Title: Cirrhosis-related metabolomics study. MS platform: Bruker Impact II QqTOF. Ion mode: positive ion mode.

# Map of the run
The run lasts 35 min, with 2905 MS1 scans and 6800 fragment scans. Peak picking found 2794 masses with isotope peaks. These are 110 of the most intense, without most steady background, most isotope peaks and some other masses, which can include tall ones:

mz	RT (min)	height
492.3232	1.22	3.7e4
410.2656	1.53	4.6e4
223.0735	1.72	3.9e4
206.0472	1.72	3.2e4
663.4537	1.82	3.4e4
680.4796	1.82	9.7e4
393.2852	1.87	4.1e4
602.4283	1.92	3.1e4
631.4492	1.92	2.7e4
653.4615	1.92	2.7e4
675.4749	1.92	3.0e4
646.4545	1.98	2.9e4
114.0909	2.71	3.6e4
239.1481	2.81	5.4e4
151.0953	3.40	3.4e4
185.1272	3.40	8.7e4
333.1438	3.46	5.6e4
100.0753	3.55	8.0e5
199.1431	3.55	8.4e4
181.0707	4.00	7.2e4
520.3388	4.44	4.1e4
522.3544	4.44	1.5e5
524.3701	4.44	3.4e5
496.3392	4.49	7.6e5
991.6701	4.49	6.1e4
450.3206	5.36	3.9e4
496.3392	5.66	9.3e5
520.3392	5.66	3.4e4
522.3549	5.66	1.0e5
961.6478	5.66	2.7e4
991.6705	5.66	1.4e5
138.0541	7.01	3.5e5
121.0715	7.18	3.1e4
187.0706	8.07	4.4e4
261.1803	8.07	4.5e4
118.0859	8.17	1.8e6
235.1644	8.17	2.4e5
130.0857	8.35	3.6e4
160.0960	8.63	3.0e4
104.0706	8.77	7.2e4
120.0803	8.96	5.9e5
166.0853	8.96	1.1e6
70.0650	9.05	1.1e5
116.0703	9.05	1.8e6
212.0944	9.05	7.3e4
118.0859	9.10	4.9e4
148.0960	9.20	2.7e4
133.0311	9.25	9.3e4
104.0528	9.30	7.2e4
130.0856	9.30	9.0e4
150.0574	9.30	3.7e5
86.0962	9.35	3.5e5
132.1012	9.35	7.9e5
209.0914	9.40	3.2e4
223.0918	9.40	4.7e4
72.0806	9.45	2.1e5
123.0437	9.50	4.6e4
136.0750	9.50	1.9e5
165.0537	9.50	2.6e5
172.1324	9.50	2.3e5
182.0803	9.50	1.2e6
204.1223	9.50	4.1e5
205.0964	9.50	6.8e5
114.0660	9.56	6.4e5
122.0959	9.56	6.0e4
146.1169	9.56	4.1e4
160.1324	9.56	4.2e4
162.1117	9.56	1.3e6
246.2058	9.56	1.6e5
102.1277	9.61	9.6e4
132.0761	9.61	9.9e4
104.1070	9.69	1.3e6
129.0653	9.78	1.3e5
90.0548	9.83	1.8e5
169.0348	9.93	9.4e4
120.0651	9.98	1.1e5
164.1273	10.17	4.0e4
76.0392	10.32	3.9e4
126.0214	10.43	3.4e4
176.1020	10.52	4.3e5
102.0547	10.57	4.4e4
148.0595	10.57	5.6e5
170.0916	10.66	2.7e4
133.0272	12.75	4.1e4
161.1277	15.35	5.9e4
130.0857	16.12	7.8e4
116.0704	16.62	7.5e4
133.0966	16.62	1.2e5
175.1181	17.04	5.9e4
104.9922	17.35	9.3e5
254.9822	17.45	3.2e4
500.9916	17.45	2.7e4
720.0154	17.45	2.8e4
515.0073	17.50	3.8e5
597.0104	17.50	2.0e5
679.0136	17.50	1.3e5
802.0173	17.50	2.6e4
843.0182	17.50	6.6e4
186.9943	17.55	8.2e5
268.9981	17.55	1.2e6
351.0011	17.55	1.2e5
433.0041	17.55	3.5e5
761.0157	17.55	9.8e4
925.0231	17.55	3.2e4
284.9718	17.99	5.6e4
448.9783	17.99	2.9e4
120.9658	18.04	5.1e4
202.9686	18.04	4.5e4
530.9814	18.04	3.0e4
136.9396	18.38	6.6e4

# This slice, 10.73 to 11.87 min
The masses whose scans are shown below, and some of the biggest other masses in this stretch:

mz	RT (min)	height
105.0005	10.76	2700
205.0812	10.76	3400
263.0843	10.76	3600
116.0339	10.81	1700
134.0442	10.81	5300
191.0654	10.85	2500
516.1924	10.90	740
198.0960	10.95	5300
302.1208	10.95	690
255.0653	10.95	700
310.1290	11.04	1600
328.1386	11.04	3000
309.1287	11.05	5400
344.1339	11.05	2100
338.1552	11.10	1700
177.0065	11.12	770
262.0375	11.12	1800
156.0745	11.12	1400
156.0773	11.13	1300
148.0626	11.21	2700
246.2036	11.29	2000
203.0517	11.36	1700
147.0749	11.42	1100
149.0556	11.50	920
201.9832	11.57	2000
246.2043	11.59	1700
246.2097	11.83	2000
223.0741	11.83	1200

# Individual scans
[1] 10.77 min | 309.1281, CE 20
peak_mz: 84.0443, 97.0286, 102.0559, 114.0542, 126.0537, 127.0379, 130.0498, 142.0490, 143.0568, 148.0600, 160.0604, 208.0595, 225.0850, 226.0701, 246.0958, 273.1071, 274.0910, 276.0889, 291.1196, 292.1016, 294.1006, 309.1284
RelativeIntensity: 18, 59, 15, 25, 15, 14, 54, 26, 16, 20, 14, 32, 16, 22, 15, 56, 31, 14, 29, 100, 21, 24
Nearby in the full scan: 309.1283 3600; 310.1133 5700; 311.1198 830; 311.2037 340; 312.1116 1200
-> Likely formula C11H20N2O8 ([M+H]+, ion C11H21N2O8+). Likely class: Carboxylic acids and derivatives.
Annotated peaks:
84.0443 C4H6NO+
97.0286 C5H5O2+
102.0559 C4H8NO2+
114.0542 C5H8NO2+
126.0537 C6H8NO2+
127.0379 C6H7O3+
130.0498 C5H8NO3+
142.0490 C6H8NO3+
148.0600 C5H10NO4+
160.0604 C6H10NO4+
208.0595 C10H10NO4+
225.0850 C10H13N2O4+
226.0701 C10H12NO5+
246.0958 C10H16NO6+ (CH5NO2 lost)
273.1071 C11H17N2O6+ (2 H2O lost)
274.0910 C11H16NO7+ (H2O + NH3 lost)
291.1196 C11H19N2O7+ (H2O lost)
292.1016 C11H18NO8+ (NH3 lost)
309.1284 precursor
Candidates for C11H20N2O8 [M+H]+, with the chance of each:
NC(=O)CCC(NCC(=O)C(O)C(O)C(O)CO)C(=O)O, p=0.42
not listed, p=0.58

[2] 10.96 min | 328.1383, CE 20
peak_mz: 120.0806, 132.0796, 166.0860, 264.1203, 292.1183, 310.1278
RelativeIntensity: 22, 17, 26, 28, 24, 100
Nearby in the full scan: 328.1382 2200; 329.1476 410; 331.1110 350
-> Likely formula C15H21NO7 ([M+H]+, ion C15H22NO7+). Likely class: Carboxylic acids and derivatives.
Annotated peaks:
120.0806 C8H10N+
132.0796 C9H10N+
166.0860 C9H12NO2+
264.1203 C14H18NO4+ (CH2O2 + H2O lost)
292.1183 C15H18NO5+ (2 H2O lost)
310.1278 C15H20NO6+ (H2O lost)

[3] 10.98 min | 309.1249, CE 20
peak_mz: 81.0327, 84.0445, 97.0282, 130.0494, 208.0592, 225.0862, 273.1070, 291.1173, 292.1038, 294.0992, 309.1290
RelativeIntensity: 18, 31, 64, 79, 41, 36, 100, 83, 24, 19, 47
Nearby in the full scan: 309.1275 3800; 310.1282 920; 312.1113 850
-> Likely formula C11H20N2O8 ([M+H]+, ion C11H21N2O8+).
Annotated peaks:
81.0327 C5H5O+
84.0445 C4H6NO+
97.0282 C5H5O2+
130.0494 C5H8NO3+
208.0592 C10H10NO4+
225.0862 C10H13N2O4+
273.1070 C11H17N2O6+ (2 H2O lost)
291.1173 C11H19N2O7+ (H2O lost)
292.1038 C11H18NO8+ (NH3 lost)
309.1290 precursor

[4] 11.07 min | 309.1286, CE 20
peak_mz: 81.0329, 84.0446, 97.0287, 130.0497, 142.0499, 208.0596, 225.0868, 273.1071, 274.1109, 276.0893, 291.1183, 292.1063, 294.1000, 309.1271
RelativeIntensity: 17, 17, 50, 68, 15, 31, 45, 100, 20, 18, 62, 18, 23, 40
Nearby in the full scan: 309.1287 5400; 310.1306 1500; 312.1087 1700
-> Likely formula C11H20N2O8 ([M+H]+, ion C11H21N2O8+). Likely class: Carboxylic acids and derivatives.
Annotated peaks:
81.0329 C5H5O+
84.0446 C4H6NO+
97.0287 C5H5O2+
130.0497 C5H8NO3+
142.0499 C6H8NO3+
208.0596 C10H10NO4+
225.0868 C10H13N2O4+
273.1071 C11H17N2O6+ (2 H2O lost)
291.1183 C11H19N2O7+ (H2O lost)
309.1271 precursor
Candidates for C11H20N2O8 [M+H]+, with the chance of each:
NC(=O)CCC(NCC(=O)C(O)C(O)C(O)CO)C(=O)O, p=0.45
NC(=O)CCC(NC(C=O)C(O)C(O)C(O)CO)C(=O)O (in silico), p=0.03
not listed, p=0.52

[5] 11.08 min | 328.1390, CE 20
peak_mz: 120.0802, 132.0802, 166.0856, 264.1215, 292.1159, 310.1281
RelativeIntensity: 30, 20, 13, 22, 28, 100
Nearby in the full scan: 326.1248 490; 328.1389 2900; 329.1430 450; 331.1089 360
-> Likely formula C15H21NO7 ([M+H]+, ion C15H22NO7+). Likely class: Carboxylic acids and derivatives.
Annotated peaks:
120.0802 C8H10N+
132.0802 C9H10N+
166.0856 C9H12NO2+
264.1215 C14H18NO4+ (CH2O2 + H2O lost)
292.1159 C15H18NO5+ (2 H2O lost)
310.1281 C15H20NO6+ (H2O lost)

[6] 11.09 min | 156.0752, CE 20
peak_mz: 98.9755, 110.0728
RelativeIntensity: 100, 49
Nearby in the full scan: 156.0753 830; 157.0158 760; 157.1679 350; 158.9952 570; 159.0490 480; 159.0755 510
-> Ion formula C6H10N3O2+; adduct and structure open. Some main peaks are unassigned, so the spectrum may be mixed.

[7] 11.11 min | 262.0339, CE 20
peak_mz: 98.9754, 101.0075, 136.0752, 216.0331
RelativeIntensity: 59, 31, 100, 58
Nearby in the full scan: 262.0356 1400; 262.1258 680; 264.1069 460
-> Likely tyrosine O-sulfate, NC(Cc1ccc(OS(=O)(=O)O)cc1)C(=O)O (C9H11NO6S, [M+H]+). Likely class: Carboxylic acids and derivatives.
Annotated peaks:
98.9754 H3O4S+
136.0752 C8H10NO+ tyrosine immonium
216.0331 C8H10NO4S+ (CH2O2 lost)
Candidates for C9H11NO6S [M+H]+, with the chance of each:
tyrosine O-sulfate, NC(Cc1ccc(OS(=O)(=O)O)cc1)C(=O)O, p=0.73
not listed, p=0.27

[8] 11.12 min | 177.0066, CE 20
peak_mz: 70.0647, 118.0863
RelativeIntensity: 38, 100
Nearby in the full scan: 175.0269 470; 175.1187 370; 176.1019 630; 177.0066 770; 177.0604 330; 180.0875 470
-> Best ion formula, uncertain: C6H6KN2O2+. Another ion of the same compound would help confirm this. Some main peaks are unassigned, so the spectrum may be mixed.

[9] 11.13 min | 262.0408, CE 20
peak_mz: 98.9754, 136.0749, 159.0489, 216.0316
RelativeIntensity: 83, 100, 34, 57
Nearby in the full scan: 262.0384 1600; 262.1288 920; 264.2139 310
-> [M+H]+ of C9H11NO6S; best candidate, uncertain: tyrosine O-sulfate, NC(Cc1ccc(OS(=O)(=O)O)cc1)C(=O)O.
Annotated peaks:
98.9754 H3O4S+
136.0749 C8H10NO+
159.0489 C7H11O2S+
216.0316 C8H10NO4S+ (CH2O2 lost)

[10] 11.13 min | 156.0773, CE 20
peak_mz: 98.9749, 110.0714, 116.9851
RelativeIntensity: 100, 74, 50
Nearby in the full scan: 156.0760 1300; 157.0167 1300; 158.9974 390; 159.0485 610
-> Ion formula C6H10N3O2+; adduct and structure open. Some main peaks are unassigned, so the spectrum may be mixed.

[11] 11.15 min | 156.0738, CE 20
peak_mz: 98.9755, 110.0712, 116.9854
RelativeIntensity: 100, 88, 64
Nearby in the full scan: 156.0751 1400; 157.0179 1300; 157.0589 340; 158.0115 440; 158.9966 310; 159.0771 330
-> Ion formula C6H10N3O2+; adduct and structure open. Some main peaks are unassigned, so the spectrum may be mixed.

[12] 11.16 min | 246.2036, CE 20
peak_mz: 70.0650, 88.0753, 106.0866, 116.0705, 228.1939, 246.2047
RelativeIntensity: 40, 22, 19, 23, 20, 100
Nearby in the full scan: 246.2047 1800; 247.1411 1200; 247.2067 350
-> Best ion formula, uncertain: C13H28NO3+. A better scan would help confirm this.
Annotated peaks:
70.0650 C4H8N+
88.0753 C4H10NO+
106.0866 C4H12NO2+
116.0705 C5H10NO2+
228.1939 C13H26NO2+ (H2O lost)
246.2047 precursor

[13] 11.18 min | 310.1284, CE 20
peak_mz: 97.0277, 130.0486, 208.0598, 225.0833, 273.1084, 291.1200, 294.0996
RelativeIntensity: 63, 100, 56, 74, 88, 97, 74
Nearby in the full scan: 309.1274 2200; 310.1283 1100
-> Best ion formula, uncertain: C15H20NO6+. Another ion of the same compound would help confirm this.
Annotated peaks:
97.0277 C5H5O2+
130.0486 C5H8NO3+
208.0598 C10H10NO4+
294.0996 C14H16NO6+ (CH4 lost)

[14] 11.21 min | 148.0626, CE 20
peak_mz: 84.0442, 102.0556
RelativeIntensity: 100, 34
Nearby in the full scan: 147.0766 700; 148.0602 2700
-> Likely glutamic acid, NC(CCC(=O)O)C(=O)O (C5H9NO4, [M+H]+). Likely class: Carboxylic acids and derivatives.
Annotated peaks:
84.0442 C4H6NO+ (CH2O2 + H2O lost)
102.0556 C4H8NO2+ (CH2O2 lost)
Candidates for C5H9NO4 [M+H]+, with the chance of each:
glutamic acid, NC(CCC(=O)O)C(=O)O, p=0.87
not listed, p=0.13

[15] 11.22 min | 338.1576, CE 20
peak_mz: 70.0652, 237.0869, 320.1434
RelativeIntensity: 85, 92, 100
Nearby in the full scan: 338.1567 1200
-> Likely formula C12H23N3O8 ([M+H]+, ion C12H24N3O8+). A better scan would help confirm this.
Annotated peaks:
70.0652 C4H8N+
237.0869 C11H13N2O4+
320.1434 C12H22N3O7+ (H2O lost)
Candidates for C12H23N3O8 [M+H]+, with the chance of each:
NC(=O)NCCCC(NCC(=O)C(O)C(O)C(O)CO)C(=O)O (in silico), p=0.11
NC(=O)NCCCC(NCC1(O)OC(CO)C(O)C1O)C(=O)O (in silico), p=0.03
not listed, p=0.86

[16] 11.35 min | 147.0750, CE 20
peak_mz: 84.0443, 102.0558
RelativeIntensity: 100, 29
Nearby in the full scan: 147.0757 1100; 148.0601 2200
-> Likely Glutamine, NC(=O)CCC(N)C(=O)O (C5H10N2O3, [M+H]+). A better scan would help confirm this.
Annotated peaks:
84.0443 C4H6NO+ (CH5NO2 lost)
102.0558 C4H8NO2+ (CH3NO lost)
Candidates for C5H10N2O3 [M+H]+, with the chance of each:
Glutamine, NC(=O)CCC(N)C(=O)O, p=0.83
not listed, p=0.17

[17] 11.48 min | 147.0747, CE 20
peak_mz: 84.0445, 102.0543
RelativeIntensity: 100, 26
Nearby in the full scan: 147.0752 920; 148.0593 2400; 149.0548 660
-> Likely Glutamine, NC(=O)CCC(N)C(=O)O (C5H10N2O3, [M+H]+). A better scan would help confirm this.
Annotated peaks:
84.0445 C4H6NO+ (CH5NO2 lost)
102.0543 C4H8NO2+ (CH3NO lost)
Candidates for C5H10N2O3 [M+H]+, with the chance of each:
Glutamine, NC(=O)CCC(N)C(=O)O, p=0.78
not listed, p=0.22

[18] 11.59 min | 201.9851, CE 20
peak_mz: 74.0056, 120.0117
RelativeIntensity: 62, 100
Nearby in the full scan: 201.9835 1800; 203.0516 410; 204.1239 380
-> Likely Cysteine-S-sulfate, NC(CSS(=O)(=O)O)C(=O)O (C3H7NO5S2, [M+H]+). Likely class: Carboxylic acids and derivatives.
Annotated peaks:
74.0056 C2H4NS+
120.0117 C3H6NO2S+ (H2O3S lost)
Candidates for C3H7NO5S2 [M+H]+, with the chance of each:
Cysteine-S-sulfate, NC(CSS(=O)(=O)O)C(=O)O, p=0.80
not listed, p=0.20

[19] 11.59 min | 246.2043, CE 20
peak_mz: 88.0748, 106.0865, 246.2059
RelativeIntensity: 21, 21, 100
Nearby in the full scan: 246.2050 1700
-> Likely formula C13H27NO3 ([M+H]+, ion C13H28NO3+). Likely class: Fatty Acyls. A better scan would help confirm this.
Annotated peaks:
88.0748 C4H10NO+
106.0865 C4H12NO2+
246.2059 precursor

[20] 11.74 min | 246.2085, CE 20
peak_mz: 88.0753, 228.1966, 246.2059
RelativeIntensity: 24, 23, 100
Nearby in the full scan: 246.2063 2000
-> Likely formula C13H27NO3 ([M+H]+, ion C13H28NO3+). A better scan would help confirm this.
Annotated peaks:
88.0753 C4H10NO+
228.1966 C13H26NO2+ (H2O lost)
246.2059 precursor
Candidates, with the chance of each:
N-(1,3-dihydroxybutan-2-yl)nonanamide, CCCCCCCCC(=O)NC(CO)C(C)O as [M+H]+, p=0.08
Tridecanoic acid, 13-oxo-, O=CCCCCCCCCCCCC(=O)O as [M+NH4]+, p=0.03
not listed, p=0.89

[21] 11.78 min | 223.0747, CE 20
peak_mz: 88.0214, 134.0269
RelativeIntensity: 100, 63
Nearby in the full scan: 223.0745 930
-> Likely Cystathionine, NC(CCSCC(N)C(=O)O)C(=O)O (C7H14N2O4S, [M+H]+). Likely class: Carboxylic acids and derivatives. A better scan would help confirm this.
Annotated peaks:
88.0214 C3H6NS+
134.0269 C4H8NO2S+ (C3H7NO2 lost)
Candidates for C7H14N2O4S [M+H]+, with the chance of each:
Cystathionine, NC(CCSCC(N)C(=O)O)C(=O)O, p=0.84
not listed, p=0.16

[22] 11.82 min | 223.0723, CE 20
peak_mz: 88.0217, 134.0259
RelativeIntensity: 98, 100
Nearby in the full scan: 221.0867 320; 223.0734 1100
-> Likely Cystathionine, NC(CCSCC(N)C(=O)O)C(=O)O (C7H14N2O4S, [M+H]+). Likely class: Carboxylic acids and derivatives. A better scan would help confirm this.
Annotated peaks:
88.0217 C3H6NS+
134.0259 C4H8NO2S+ (C3H7NO2 lost)
Candidates for C7H14N2O4S [M+H]+, with the chance of each:
Cystathionine, NC(CCSCC(N)C(=O)O)C(=O)O, p=0.76
not listed, p=0.24

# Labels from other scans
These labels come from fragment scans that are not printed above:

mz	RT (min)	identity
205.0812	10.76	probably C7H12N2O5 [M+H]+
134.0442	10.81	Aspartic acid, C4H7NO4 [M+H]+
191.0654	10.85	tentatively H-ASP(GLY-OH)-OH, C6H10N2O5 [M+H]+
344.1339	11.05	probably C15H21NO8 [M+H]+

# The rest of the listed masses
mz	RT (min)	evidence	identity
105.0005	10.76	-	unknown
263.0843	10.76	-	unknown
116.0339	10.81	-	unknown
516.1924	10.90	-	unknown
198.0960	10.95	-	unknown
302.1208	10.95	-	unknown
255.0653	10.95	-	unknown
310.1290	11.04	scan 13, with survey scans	probably an isotope peak of 309.1287, and not the ion that its scan alone suggests
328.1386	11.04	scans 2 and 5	probably C15H21NO7 [M+H]+
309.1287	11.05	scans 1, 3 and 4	probably C11H20N2O8 [M+H]+
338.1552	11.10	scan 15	probably C12H23N3O8 [M+H]+
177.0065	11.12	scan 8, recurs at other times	tentatively C6H6KN2O2+ (the spectrum may be mixed) (perhaps background, or a peak's tail)
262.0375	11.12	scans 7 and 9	likely tyrosine O-sulfate, C9H11NO6S [M+H]+
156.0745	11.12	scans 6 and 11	probably C6H10N3O2+ (the spectrum may be mixed)
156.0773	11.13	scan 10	probably C6H10N3O2+ (the spectrum may be mixed)
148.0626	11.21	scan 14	likely glutamic acid, C5H9NO4 [M+H]+
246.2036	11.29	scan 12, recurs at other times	tentatively C13H28NO3+ (perhaps background, or a peak's tail)
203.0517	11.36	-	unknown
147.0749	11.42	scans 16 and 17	likely Glutamine, C5H10N2O3 [M+H]+
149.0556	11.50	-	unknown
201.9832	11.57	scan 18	likely Cysteine-S-sulfate, C3H7NO5S2 [M+H]+
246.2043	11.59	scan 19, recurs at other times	probably C13H27NO3 [M+H]+ (perhaps background, or a peak's tail)
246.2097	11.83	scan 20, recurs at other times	probably C13H27NO3 [M+H]+ (perhaps background, or a peak's tail)
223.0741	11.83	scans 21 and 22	likely Cystathionine, C7H14N2O4S [M+H]+